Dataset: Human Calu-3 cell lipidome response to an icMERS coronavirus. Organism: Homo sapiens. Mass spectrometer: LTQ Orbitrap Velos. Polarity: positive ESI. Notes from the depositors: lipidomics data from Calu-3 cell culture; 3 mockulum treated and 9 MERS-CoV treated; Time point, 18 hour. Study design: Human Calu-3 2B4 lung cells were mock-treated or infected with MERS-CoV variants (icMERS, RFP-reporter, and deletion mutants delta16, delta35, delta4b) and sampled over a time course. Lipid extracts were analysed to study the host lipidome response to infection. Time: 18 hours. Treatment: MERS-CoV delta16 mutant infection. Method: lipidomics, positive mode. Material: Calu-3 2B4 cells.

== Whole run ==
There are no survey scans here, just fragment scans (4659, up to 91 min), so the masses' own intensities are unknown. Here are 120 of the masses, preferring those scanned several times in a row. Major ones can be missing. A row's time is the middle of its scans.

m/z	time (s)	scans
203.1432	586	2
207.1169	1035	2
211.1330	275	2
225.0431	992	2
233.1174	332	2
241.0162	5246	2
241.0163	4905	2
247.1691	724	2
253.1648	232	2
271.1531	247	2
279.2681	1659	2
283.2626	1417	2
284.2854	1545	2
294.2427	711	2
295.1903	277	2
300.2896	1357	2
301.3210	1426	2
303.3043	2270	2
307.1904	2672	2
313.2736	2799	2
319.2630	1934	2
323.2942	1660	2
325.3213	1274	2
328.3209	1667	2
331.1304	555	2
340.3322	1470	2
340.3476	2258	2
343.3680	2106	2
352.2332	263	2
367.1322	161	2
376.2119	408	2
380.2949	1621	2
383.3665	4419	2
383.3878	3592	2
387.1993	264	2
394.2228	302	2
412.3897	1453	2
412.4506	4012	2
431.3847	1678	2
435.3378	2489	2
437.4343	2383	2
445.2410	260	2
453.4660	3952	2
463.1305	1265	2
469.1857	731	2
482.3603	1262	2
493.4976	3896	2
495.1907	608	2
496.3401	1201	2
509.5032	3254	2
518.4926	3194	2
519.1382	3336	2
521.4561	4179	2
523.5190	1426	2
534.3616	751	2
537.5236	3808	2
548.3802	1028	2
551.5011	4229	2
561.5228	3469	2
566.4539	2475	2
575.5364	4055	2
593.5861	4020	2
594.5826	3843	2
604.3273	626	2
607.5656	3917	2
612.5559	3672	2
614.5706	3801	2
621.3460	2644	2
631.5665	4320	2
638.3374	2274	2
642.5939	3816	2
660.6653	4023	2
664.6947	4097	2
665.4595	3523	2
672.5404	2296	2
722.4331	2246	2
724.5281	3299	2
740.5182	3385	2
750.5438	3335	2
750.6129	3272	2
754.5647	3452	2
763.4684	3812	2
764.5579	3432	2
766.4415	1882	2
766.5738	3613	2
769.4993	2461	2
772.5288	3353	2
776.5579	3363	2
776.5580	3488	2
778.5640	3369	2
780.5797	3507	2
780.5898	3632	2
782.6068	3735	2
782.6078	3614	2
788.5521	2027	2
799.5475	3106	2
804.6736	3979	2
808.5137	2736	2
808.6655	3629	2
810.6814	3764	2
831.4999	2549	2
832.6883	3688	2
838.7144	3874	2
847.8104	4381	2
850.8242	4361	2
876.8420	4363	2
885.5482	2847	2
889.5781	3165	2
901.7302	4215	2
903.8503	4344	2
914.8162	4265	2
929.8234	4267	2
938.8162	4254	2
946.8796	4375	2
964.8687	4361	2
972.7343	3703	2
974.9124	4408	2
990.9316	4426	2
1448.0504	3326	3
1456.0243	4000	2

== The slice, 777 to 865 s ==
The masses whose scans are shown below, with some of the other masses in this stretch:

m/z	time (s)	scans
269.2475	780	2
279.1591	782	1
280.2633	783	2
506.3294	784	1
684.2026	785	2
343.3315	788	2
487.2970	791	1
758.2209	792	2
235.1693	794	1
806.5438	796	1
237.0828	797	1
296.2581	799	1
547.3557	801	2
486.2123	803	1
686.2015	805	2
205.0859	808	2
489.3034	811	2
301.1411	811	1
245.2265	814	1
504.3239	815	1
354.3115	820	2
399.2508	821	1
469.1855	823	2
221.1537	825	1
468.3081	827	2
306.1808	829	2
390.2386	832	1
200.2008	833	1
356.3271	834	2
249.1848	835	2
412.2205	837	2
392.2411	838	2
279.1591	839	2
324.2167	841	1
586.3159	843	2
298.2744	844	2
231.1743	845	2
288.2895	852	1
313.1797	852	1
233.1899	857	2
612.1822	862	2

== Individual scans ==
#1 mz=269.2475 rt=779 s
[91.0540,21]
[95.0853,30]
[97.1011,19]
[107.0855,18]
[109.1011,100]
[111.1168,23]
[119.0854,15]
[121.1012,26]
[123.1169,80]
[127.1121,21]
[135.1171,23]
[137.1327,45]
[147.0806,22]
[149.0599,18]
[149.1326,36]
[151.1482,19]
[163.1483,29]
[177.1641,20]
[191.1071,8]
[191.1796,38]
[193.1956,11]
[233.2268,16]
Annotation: C17H33O2+; most likely C17H32O2 as [M+H]+. No structure assigned. Estimated probability 0.85.
Annotated peaks: 233.2268 C17H29+ loss of 2 H2O; 193.1956 C14H25+ loss of C3H8O2; 191.1796 C14H23+; 151.1482 C11H19+ loss of C6H14O2; 137.1327 C10H17+ loss of C7H16O2; 135.1171 C10H15+; 127.1121 C8H15O+ loss of C9H18O; 123.1169 C9H15+ loss of C8H18O2; 121.1012 C9H13+; 119.0854 C9H11+; 111.1168 C8H15+ loss of C9H18O2; 109.1011 C8H13+ loss of C9H20O2; 107.0855 C8H11+; 97.1011 C7H13+ loss of C10H20O2; 95.0853 C7H11+ loss of C10H22O2; 91.0540 C7H7+

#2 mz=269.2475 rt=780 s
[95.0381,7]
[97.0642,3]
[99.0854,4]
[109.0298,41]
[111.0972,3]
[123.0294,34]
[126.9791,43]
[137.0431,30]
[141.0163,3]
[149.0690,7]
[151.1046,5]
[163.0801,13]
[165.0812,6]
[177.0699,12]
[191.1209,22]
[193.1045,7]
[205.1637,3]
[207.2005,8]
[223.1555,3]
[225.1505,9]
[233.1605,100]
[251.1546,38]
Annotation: Ion formula C17H33O2+; adduct and structure open. A better scan would help confirm this. Much of the strong signal is not assigned to this ion.

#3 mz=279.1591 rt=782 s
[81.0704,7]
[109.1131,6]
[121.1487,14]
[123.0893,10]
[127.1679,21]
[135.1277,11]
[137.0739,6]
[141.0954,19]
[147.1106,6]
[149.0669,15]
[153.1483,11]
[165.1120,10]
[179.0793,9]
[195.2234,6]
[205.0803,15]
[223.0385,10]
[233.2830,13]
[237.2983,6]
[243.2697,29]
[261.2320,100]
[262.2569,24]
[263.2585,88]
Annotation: Ion formula C16H23O4+; adduct and structure open. A better scan would help confirm this. Much of the strong signal is not assigned to this ion.

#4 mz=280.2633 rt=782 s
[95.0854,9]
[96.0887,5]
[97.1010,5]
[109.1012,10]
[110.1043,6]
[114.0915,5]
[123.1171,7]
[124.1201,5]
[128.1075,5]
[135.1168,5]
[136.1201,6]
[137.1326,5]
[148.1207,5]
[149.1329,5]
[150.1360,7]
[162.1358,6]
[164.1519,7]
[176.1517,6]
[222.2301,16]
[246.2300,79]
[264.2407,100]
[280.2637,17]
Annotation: Ion formula C18H34NO+; adduct and structure open. A better scan would help confirm this. Much of the strong signal is not assigned to this ion.

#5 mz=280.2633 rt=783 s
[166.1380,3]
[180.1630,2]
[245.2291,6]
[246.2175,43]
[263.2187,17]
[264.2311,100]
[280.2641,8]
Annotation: Ion formula C18H34NO+; adduct and structure open. A better scan would help confirm this.

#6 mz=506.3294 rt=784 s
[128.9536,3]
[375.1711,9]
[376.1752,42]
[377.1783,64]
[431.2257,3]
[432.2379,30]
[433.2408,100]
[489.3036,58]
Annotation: Tentative formulas, best first: C29H48NO4S+ 0.55; C23H49NNaO9+ 0.14. Assuming C29H48NO4S+: assigned product ions: 489.3036 C29H45O4S+, 433.2408 C25H37O4S+, 377.1783 C21H29O4S+. Mass differences fit NH3 to 489.3036.

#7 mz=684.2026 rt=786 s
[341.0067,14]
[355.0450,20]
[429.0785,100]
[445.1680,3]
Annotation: Likely siloxane background ion. A better scan would help confirm this. Estimated probability 0.93.

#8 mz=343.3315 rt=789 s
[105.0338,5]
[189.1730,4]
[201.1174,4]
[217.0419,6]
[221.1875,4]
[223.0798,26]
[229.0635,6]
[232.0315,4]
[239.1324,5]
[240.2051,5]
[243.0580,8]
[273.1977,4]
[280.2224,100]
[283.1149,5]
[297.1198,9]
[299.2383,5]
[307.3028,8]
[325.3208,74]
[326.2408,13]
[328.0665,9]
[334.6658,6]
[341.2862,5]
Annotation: Ion formula probably C20H43N2O2+. A better scan would help confirm this.

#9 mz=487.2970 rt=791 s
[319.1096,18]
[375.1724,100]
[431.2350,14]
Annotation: Tentatively CC(C)(C)c1cc2c(c(C(C)(C)C)c1)OP(=O)(O)Oc1c(cc(C(C)(C)C)cc1C(C)(C)C)C2 (C29H43O4P, [M+H]+). Estimated probability 0.54.
Annotated peaks: 431.2350 C25H36O4P+ loss of C4H8; 375.1724 C21H28O4P+ loss of C8H16; 319.1096 C17H20O4P+ loss of C12H24
Candidates for C29H43O4P [M+H]+, with the chance of each: 54% CC(C)(C)c1cc2c(c(C(C)(C)C)c1)OP(=O)(O)Oc1c(cc(C(C)(C)C)cc1C(C)(C)C)C2; 4% CC(C)(C)c1ccc2c(C(C)(C)C)c1Cc1c(C(C)(C)C)ccc(c1C(C)(C)C)OP(=O)(O)O2; 4% COP1(=O)Oc2c(cc(C(C)(C)C)cc2C(C)(C)C)-c2cc(C(C)(C)C)cc(C(C)(C)C)c2O1; 4% CC(C)(C)c1cc2c(c(C(C)(C)C)c1)Cc1c(cc(C(C)(C)C)cc1C(C)(C)C)OP(=O)(O)O2; 34% not listed

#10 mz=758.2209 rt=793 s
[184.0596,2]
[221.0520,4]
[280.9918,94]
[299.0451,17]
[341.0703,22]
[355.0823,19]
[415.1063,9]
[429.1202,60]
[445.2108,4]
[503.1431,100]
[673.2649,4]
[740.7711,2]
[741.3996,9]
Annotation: Likely siloxane background ion. A better scan would help confirm this. Estimated probability 0.93.

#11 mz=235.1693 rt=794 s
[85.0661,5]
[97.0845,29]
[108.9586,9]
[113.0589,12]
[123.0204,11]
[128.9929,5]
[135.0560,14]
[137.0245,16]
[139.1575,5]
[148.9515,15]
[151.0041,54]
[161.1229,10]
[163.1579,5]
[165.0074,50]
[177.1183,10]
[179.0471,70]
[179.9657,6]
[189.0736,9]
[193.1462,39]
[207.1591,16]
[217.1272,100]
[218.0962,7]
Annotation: Ion formula C15H23O2+; adduct and structure open. A better scan would help confirm this. Much of the strong signal is not assigned to this ion.

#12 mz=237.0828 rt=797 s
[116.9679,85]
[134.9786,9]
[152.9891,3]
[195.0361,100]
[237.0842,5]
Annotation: Likely inorganic or metal-containing ion. Estimated probability 0.93.

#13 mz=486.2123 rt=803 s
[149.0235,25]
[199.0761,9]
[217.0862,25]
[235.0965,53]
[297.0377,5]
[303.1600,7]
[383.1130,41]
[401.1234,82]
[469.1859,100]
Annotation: Ion formula probably C26H32NO8+. Estimated probability 0.81.
Annotated peaks: 469.1859 C26H29O8+ loss of NH3; 401.1234 C21H21O8+ loss of C5H11N; 383.1130 C21H19O7+ loss of C5H13NO; 303.1600 C18H23O4+ loss of C8H9NO4; 235.0965 C13H15O4+; 217.0862 C13H13O3+; 199.0761 C13H11O2+; 149.0235 C8H5O3+

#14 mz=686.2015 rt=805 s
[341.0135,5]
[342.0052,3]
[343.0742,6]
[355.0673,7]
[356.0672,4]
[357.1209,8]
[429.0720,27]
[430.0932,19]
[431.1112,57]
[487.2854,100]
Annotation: Likely siloxane background ion. A better scan would help confirm this. Estimated probability 0.93.

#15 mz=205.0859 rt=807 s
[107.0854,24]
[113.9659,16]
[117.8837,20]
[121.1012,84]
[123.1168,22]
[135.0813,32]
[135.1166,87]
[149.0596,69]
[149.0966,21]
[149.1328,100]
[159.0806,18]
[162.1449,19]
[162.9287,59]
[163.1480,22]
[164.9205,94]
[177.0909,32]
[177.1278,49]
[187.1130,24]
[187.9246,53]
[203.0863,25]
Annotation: Ion formula probably C12H13O3+.

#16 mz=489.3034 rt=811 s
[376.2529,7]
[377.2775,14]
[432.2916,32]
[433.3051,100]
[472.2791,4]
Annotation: Ion formula probably C29H44O4P+. The selected precursor is its M+2 isotope peak.

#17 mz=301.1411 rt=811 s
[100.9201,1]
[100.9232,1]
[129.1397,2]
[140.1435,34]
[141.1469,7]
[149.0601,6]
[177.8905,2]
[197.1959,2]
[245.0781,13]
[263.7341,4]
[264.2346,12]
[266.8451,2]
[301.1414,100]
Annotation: Ion formula C16H22NaO4+; adduct and structure open. A better scan would help confirm this.

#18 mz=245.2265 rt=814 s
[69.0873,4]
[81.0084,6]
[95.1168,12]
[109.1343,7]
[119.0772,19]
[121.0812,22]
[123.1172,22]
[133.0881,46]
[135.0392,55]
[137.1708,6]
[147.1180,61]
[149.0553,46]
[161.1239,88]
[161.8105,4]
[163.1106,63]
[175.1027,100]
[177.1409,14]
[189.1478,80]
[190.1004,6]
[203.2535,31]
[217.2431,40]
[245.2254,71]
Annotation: Ion formula C18H29+; adduct and structure open. A better scan would help confirm this. Much of the strong signal is not assigned to this ion.

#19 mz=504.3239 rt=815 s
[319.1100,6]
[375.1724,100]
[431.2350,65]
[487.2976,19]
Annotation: Ion formula probably C29H47NO4P+. Estimated probability 0.59.
Annotated peaks: 487.2976 C29H44O4P+ loss of NH3; 431.2350 C25H36O4P+ loss of C4H11N; 375.1724 C21H28O4P+ loss of C8H19N; 319.1100 C17H20O4P+ loss of C12H27N
Candidates for C29H43O4P [M+NH4]+, with the chance of each: 47% CC(C)(C)c1cc2c(c(C(C)(C)C)c1)OP(=O)(O)Oc1c(cc(C(C)(C)C)cc1C(C)(C)C)C2; 53% not listed

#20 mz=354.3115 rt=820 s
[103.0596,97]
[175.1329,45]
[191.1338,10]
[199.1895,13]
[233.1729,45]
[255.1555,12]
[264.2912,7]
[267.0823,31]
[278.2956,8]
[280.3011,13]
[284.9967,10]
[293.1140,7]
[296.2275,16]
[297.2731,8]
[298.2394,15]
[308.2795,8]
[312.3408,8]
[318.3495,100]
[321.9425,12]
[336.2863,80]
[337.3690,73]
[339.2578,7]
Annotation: Likely siloxane background ion. A better scan would help confirm this. Estimated probability 0.93.

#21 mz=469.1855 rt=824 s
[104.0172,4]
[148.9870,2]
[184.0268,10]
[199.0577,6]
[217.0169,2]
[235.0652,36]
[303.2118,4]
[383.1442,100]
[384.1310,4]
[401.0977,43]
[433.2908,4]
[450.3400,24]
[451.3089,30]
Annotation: Ion formula probably C26H29O8+. A better scan would help confirm this. Much of the strong signal is not assigned to this ion.

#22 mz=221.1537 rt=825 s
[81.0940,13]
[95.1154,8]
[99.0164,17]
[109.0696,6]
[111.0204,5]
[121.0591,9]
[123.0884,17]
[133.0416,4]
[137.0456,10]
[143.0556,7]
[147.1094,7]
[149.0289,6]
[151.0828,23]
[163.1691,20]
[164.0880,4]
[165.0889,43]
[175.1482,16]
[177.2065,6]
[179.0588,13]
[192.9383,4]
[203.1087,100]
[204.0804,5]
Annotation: Ion formula probably C14H21O2+. Much of the strong signal is not assigned to this ion.

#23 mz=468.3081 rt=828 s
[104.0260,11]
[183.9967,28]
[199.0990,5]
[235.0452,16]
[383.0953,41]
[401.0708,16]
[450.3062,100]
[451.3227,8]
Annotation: Ion formula probably C22H47NO7P+. A better scan would help confirm this. Much of the strong signal is not assigned to this ion.

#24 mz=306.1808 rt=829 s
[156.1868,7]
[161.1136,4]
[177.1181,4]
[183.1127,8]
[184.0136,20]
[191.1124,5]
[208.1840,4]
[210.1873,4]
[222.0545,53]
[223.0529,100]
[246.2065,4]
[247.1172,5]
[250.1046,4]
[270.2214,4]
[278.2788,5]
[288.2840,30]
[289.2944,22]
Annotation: Ion formula probably C16H24N3O3+. A better scan would help confirm this.

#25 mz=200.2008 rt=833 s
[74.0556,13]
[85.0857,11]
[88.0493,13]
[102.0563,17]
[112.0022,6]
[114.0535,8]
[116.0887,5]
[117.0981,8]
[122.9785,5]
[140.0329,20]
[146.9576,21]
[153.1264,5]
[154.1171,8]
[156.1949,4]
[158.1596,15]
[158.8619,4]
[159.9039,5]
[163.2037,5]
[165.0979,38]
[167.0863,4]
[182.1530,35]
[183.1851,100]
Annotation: Ion formula probably C12H26NO+. Much of the strong signal is not assigned to this ion.

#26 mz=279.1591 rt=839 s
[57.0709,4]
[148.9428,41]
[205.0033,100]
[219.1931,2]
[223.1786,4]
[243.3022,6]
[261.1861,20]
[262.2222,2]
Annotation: Ion formula C16H23O4+; adduct and structure open. A better scan would help confirm this. Much of the strong signal is not assigned to this ion.

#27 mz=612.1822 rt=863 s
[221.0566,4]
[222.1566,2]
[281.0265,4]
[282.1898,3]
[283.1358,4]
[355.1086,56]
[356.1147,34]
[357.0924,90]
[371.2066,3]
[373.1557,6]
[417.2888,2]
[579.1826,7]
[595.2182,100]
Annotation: Likely siloxane background ion. A better scan would help confirm this. Estimated probability 0.93.

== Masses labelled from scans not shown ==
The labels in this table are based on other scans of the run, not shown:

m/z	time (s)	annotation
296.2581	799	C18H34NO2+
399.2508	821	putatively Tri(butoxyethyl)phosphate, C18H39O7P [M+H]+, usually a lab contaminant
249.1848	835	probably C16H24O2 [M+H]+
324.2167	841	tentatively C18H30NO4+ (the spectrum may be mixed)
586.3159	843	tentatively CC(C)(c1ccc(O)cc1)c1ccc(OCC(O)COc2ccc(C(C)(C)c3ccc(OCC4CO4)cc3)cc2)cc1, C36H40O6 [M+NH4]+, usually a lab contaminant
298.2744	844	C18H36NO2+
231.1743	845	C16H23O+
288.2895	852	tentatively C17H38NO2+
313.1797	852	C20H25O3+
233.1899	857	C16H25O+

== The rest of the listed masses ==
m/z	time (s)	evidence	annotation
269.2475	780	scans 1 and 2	probably C17H32O2 [M+H]+
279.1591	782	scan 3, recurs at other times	probably C16H23O4+ (the spectrum may be mixed) (perhaps background, or a peak's tail)
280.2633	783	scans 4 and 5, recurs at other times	probably C18H34NO+ (the spectrum may be mixed) (perhaps background, or a peak's tail)
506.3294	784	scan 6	unassigned
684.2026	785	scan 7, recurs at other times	probably a siloxane background ion (perhaps background, or a peak's tail)
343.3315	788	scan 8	tentatively C20H43N2O2+
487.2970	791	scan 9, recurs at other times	tentatively CC(C)(C)c1cc2c(c(C(C)(C)C)c1)OP(=O)(O)Oc1c(cc(C(C)(C)C)cc1C(C)(C)C)C2, C29H43O4P [M+H]+, usually a lab contaminant (perhaps background, or a peak's tail)
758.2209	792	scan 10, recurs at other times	probably a siloxane background ion (perhaps background, or a peak's tail)
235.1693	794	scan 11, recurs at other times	probably C15H23O2+ (the spectrum may be mixed) (perhaps background, or a peak's tail)
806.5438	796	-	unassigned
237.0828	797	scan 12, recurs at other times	probably an inorganic or metal-containing ion (perhaps background, or a peak's tail)
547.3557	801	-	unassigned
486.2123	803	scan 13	tentatively C26H32NO8+
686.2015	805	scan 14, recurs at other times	probably a siloxane background ion (perhaps background, or a peak's tail)
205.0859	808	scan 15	tentatively C12H13O3+
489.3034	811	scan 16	perhaps an isotope peak of C29H44O4P+
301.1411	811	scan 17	probably C16H22NaO4+
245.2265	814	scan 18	probably C18H29+ (the spectrum may be mixed)
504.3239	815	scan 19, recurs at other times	tentatively C29H47NO4P+ (perhaps background, or a peak's tail)
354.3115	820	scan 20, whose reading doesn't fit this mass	unassigned
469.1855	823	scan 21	tentatively C26H29O8+ (the spectrum may be mixed)
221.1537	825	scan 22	tentatively C14H21O2+ (the spectrum may be mixed)
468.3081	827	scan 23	tentatively C22H47NO7P+ (the spectrum may be mixed)
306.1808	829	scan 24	tentatively C16H24N3O3+
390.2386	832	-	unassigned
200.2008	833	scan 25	tentatively C12H26NO+ (the spectrum may be mixed)
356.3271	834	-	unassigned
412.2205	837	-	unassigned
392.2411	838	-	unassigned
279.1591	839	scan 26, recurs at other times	probably C16H23O4+ (the spectrum may be mixed) (perhaps background, or a peak's tail)
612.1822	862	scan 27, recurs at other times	probably a siloxane background ion (perhaps background, or a peak's tail)